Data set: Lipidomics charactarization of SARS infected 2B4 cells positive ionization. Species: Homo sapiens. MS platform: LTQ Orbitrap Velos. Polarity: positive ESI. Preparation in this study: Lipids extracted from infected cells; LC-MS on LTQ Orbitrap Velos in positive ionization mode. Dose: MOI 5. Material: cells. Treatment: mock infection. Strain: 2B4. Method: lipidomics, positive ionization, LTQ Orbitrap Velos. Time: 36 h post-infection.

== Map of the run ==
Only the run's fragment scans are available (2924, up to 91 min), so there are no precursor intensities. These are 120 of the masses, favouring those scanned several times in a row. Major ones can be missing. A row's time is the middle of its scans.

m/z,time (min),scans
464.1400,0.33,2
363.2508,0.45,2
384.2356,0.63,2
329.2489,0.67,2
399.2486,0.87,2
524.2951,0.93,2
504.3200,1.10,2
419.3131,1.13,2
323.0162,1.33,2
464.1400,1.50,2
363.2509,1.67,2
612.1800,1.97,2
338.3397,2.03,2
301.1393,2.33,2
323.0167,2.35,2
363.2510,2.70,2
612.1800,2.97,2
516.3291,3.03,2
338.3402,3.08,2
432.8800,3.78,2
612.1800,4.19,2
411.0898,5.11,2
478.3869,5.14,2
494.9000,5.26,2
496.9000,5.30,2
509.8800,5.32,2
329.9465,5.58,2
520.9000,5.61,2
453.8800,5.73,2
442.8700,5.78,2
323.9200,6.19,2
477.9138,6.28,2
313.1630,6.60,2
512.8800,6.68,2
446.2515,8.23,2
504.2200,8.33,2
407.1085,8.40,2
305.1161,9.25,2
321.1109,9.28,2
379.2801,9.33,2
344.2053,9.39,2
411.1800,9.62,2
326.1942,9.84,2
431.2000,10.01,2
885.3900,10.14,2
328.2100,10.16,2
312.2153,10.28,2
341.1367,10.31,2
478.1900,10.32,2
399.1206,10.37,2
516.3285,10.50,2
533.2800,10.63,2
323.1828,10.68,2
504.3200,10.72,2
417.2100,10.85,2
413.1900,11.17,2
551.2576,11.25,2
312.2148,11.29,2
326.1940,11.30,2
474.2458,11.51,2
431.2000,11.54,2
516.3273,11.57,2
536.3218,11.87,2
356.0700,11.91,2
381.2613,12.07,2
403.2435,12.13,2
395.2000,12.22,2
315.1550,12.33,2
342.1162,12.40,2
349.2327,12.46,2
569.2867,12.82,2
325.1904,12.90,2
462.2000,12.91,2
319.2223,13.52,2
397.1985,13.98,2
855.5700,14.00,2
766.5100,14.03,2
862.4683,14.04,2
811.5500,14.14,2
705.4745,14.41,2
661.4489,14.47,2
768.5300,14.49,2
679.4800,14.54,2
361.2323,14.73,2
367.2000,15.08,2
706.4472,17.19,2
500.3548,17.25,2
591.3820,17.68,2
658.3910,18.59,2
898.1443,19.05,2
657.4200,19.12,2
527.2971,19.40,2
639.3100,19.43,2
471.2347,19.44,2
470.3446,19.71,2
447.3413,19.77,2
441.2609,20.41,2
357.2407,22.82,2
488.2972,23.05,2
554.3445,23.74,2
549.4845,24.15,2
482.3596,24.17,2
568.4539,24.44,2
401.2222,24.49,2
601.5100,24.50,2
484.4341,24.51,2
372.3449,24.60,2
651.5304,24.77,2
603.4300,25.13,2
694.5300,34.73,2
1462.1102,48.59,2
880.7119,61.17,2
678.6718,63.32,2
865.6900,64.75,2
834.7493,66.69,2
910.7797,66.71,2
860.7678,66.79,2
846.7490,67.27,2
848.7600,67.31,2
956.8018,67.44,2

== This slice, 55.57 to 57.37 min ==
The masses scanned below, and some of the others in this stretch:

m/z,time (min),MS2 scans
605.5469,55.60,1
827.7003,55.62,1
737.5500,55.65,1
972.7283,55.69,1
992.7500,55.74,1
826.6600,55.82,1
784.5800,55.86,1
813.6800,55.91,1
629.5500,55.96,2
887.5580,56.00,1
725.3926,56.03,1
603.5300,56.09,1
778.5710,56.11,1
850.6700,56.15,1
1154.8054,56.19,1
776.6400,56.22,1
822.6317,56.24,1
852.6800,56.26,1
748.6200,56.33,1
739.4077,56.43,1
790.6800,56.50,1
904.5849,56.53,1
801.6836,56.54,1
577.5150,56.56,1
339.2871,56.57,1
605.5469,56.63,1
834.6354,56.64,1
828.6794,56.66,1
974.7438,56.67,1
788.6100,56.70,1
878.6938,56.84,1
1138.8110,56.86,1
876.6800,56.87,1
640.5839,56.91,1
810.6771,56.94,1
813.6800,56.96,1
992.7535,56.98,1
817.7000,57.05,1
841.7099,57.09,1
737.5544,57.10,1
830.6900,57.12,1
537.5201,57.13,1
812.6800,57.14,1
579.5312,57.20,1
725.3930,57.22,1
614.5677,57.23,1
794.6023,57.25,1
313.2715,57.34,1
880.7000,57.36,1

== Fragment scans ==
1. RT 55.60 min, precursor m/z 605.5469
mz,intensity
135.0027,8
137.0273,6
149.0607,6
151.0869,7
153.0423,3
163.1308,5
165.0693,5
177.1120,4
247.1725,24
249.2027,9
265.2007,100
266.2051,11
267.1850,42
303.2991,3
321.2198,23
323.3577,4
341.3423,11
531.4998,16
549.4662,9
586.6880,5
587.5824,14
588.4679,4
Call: Tentative composition C39H73O4+. This scan alone may not settle the call.

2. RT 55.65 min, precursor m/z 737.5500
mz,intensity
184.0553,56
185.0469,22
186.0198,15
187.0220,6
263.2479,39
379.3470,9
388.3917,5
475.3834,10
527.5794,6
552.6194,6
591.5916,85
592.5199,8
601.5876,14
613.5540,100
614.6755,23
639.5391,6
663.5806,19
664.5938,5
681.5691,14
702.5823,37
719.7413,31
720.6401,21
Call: A weak lead: SM 37:5;O2, C42H77N2O6P, [M+H]+. This scan alone may not settle the call.
Peaks:
388.3917 C27H50N+
681.5691 C40H78N2O4P+ (loss of C2O2)

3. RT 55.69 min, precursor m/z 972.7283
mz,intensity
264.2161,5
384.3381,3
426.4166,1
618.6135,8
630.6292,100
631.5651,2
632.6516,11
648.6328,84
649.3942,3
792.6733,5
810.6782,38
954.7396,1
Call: Likely the lipid Hex2Cer 42:2;O2 (C54H101NO13, [M+H]+).
Peaks:
264.2161 C13H30NO4+
618.6135 C41H80NO2+
810.6782 C48H92NO8+

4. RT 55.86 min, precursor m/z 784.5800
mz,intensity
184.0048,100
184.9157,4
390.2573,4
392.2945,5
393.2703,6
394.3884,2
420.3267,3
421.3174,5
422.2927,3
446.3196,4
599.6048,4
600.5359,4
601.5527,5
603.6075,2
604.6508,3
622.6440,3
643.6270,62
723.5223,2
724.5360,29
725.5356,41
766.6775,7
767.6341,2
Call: Tentative composition C44H83NO8P+. This scan alone may not settle the call.
Peaks:
392.2945 C27H38NO+
601.5527 C40H73O3+
643.6270 C43H81NO2+•
724.5360 C42H77O7P+•
725.5356 C41H76NO7P+•

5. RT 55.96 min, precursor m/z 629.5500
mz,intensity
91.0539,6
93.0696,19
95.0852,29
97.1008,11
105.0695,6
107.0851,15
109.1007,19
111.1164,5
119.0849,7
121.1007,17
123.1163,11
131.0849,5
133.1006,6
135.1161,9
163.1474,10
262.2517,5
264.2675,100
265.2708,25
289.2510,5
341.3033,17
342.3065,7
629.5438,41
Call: Low-mass fragments fit 163.1474 C12H19+, 135.1161 C10H15+, 133.1006 C10H13+, 131.0849 C10H11+, 123.1163 C9H15+, 121.1007 C9H13+, 119.0849 C9H11+, 111.1164 C8H15+, 109.1007 C8H13+, 107.0851 C8H11+, 105.0695 C8H9+, 97.1008 C7H13+, 95.0852 C7H11+, 93.0696 C7H9+, 91.0539 C7H7+.

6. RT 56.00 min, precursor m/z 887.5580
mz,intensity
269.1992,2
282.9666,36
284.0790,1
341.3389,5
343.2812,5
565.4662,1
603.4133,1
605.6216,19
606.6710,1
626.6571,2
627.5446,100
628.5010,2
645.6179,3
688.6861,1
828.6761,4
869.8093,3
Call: Ion C47H84O13P+, likely [M+H]+ of C47H83O13P; structure open. This scan alone may not settle the call.
Peaks:
341.3389 C22H45O2+
343.2812 C20H39O4+
605.6216 C41H81O2+

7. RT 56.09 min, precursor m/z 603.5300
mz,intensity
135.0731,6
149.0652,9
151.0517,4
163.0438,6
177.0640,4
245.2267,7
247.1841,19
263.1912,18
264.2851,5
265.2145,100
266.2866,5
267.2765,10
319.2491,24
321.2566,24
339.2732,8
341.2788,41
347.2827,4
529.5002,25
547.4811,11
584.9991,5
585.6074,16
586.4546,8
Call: Tentative composition C39H71O4+.

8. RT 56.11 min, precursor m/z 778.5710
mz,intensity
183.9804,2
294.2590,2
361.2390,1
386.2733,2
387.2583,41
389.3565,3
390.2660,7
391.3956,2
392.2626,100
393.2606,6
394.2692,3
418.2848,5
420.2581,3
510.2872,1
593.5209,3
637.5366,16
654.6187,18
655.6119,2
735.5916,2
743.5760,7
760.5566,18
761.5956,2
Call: Tentative composition C45H81NO7P+. This scan alone may not settle the call.

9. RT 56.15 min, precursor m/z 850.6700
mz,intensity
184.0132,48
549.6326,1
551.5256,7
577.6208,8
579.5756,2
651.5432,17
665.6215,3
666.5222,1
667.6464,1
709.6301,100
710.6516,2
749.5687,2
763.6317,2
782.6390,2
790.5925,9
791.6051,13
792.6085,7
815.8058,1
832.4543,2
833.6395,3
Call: Tentative composition C50H93NO7P+. This scan alone may not settle the call.

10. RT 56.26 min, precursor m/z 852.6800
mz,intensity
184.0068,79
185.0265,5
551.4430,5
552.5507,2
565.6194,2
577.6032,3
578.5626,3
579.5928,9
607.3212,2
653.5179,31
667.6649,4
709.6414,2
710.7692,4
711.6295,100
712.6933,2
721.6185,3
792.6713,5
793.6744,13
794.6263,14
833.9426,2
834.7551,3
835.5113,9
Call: Tentative composition C50H95NO7P+. This scan alone may not settle the call.
Peaks:
551.4430 C30H64O6P+
711.6295 C47H83O4+

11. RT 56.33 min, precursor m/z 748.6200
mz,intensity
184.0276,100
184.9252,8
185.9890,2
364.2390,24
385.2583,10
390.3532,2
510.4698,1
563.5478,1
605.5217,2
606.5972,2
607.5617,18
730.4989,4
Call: Tentative composition C42H87NO7P+. Likely class: Glycerophospholipids. This scan alone may not settle the call.
Peaks:
184.0276 C8H9O3P+•
607.5617 C39H75O4+

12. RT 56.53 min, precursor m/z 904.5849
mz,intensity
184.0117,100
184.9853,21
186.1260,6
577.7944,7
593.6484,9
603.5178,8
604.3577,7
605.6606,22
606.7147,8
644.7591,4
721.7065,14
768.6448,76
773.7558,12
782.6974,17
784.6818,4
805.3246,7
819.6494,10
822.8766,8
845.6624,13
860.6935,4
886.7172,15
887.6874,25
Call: Tentative composition C47H87NO13P+.

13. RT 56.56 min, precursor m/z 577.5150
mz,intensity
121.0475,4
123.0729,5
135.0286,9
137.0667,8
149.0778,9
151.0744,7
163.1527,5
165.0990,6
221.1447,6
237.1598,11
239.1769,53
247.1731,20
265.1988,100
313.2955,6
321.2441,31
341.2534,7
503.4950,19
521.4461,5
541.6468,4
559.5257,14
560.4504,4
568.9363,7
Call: Ion formula C37H69O4+; adduct and structure open. This scan alone may not settle the call.

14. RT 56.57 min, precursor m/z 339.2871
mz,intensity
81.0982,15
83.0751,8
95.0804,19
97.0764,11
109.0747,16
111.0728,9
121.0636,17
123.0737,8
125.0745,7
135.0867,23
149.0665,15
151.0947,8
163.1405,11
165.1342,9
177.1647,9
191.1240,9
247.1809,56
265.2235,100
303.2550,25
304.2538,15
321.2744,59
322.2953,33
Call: Tentative composition C21H39O3+. Much of the strong signal is not assigned to this ion.

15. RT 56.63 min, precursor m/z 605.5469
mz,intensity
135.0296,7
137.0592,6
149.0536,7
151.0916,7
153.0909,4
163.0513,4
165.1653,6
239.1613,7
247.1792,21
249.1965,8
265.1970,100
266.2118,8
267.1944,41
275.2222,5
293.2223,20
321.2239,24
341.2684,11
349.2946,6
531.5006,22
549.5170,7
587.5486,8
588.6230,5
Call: Ion formula C39H73O4+; adduct and structure open. This scan alone may not settle the call.

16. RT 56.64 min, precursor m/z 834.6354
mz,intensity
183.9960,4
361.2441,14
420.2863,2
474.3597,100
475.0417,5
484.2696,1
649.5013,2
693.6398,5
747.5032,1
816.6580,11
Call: Tentative composition C49H89NO7P+. This scan alone may not settle the call.

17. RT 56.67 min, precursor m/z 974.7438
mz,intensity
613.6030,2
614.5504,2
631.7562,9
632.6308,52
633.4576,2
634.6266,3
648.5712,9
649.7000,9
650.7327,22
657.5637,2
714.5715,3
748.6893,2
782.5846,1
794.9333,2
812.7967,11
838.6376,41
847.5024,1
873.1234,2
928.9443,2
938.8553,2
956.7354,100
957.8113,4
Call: Likely the lipid Hex2Cer 42:1;O2 (C54H103NO13, [M+H]+).
Peaks:
632.6308 C42H82NO2+
648.5712 C37H78NO7+
956.7354 C54H102NO12+ (loss of H2O)

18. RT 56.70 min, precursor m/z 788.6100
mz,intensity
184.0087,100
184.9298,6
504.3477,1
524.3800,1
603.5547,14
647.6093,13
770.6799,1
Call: Tentative composition C44H87NO8P+. This scan alone may not settle the call.

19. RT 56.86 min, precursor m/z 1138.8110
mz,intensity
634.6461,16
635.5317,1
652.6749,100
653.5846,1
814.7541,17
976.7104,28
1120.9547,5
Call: Tentative composition C60H116NO18+. This scan alone may not settle the call.
Peaks:
634.6461 C42H84NO2+
652.6749 C46H86N+
976.7104 C49H102NO17+

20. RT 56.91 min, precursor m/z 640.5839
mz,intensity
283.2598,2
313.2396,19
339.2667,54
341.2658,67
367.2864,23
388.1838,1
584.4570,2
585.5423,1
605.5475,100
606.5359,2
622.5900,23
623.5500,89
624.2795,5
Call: Tentative composition C39H78NO5+.
Peaks:
339.2667 C24H35O+
341.2658 C20H37O4+
605.5475 C39H73O4+ (loss of H2O + NH3)

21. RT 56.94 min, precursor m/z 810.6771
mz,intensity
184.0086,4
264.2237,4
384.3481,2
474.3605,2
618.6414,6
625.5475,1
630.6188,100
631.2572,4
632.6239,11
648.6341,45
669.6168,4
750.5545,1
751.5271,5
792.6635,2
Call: A weak lead: HexCer 42:2;O2, C48H91NO8, [M+H]+. This scan alone may not settle the call.
Peaks:
184.0086 C3H6NO8+
630.6188 C42H80NO2+

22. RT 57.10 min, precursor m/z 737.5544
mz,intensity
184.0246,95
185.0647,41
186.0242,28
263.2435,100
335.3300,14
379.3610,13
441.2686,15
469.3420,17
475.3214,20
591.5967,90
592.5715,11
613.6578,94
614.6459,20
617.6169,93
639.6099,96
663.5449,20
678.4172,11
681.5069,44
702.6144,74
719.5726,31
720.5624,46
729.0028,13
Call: Tentative composition C42H78N2O6P+. This scan alone may not settle the call. Much of the strong signal is not assigned to this ion.

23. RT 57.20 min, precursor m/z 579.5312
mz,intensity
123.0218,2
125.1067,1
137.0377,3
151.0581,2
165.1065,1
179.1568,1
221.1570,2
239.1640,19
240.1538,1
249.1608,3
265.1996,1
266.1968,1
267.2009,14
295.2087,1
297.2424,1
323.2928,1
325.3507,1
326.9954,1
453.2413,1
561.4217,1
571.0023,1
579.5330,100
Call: Ion formula C37H71O4+; adduct and structure open. This scan alone may not settle the call.

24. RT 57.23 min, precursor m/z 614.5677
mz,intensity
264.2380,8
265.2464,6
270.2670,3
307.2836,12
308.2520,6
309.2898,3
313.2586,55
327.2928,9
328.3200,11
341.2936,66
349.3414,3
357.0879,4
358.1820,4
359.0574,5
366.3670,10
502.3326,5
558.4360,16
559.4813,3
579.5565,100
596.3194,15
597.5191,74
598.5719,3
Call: Tentative composition C37H76NO5+.
Peaks:
328.3200 C20H42NO2+

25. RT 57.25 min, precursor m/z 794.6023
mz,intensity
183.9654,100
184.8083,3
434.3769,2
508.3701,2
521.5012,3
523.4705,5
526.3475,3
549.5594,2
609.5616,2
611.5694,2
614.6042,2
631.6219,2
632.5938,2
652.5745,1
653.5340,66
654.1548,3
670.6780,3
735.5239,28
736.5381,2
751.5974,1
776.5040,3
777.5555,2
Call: Tentative composition C46H85NO7P+. This scan alone may not settle the call.

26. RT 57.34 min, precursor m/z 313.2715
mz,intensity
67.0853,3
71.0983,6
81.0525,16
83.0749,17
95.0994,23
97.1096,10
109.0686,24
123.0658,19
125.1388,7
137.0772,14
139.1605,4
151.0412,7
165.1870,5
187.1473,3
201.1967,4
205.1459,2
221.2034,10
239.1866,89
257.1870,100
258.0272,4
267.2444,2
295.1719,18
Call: Tentative composition C19H37O3+. This scan alone may not settle the call. Much of the strong signal is not assigned to this ion.

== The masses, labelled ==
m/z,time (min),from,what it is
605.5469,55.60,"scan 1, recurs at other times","tentatively C39H73O4+ (perhaps background, or a peak's tail)"
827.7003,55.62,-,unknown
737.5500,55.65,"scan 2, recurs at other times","tentatively SM 37:5;O2, C42H77N2O6P [M+H]+ (perhaps background, or a peak's tail)"
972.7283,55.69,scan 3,"likely Hex2Cer 42:2;O2, C54H101NO13 [M+H]+"
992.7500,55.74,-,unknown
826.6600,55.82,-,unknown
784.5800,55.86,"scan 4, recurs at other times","tentatively C44H83NO8P+ (perhaps background, or a peak's tail)"
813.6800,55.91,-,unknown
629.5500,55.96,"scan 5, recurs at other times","unknown (perhaps background, or a peak's tail)"
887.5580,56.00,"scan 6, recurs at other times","probably C47H83O13P [M+H]+ (perhaps background, or a peak's tail)"
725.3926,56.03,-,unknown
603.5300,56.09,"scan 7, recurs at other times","tentatively C39H71O4+ (perhaps background, or a peak's tail)"
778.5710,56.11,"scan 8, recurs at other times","tentatively C45H81NO7P+ (perhaps background, or a peak's tail)"
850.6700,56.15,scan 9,tentatively C50H93NO7P+
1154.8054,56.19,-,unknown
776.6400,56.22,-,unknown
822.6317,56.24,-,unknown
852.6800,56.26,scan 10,tentatively C50H95NO7P+
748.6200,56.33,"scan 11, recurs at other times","tentatively C42H87NO7P+ (perhaps background, or a peak's tail)"
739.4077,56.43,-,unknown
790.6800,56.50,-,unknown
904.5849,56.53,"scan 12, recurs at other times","tentatively C47H87NO13P+ (perhaps background, or a peak's tail)"
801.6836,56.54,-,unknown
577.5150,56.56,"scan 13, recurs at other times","probably C37H69O4+ (perhaps background, or a peak's tail)"
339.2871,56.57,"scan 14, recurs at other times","tentatively C21H39O3+ (the spectrum may be mixed) (perhaps background, or a peak's tail)"
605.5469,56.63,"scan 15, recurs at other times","probably C39H73O4+ (perhaps background, or a peak's tail)"
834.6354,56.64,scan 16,tentatively C49H89NO7P+
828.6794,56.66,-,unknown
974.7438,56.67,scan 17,"likely Hex2Cer 42:1;O2, C54H103NO13 [M+H]+"
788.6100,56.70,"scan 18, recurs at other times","tentatively C44H87NO8P+ (perhaps background, or a peak's tail)"
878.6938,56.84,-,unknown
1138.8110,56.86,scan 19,tentatively C60H116NO18+
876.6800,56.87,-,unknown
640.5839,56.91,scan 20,tentatively C39H78NO5+
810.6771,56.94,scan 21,"tentatively HexCer 42:2;O2, C48H91NO8 [M+H]+"
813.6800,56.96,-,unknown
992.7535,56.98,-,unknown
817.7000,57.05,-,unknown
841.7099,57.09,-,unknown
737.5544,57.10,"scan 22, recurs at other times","tentatively C42H78N2O6P+ (the spectrum may be mixed) (perhaps background, or a peak's tail)"
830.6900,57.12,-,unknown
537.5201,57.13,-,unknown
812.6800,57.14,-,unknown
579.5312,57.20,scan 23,probably C37H71O4+
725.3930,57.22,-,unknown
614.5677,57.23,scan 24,tentatively C37H76NO5+
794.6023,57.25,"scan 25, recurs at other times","tentatively C46H85NO7P+ (perhaps background, or a peak's tail)"
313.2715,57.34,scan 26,tentatively C19H37O3+ (the spectrum may be mixed)
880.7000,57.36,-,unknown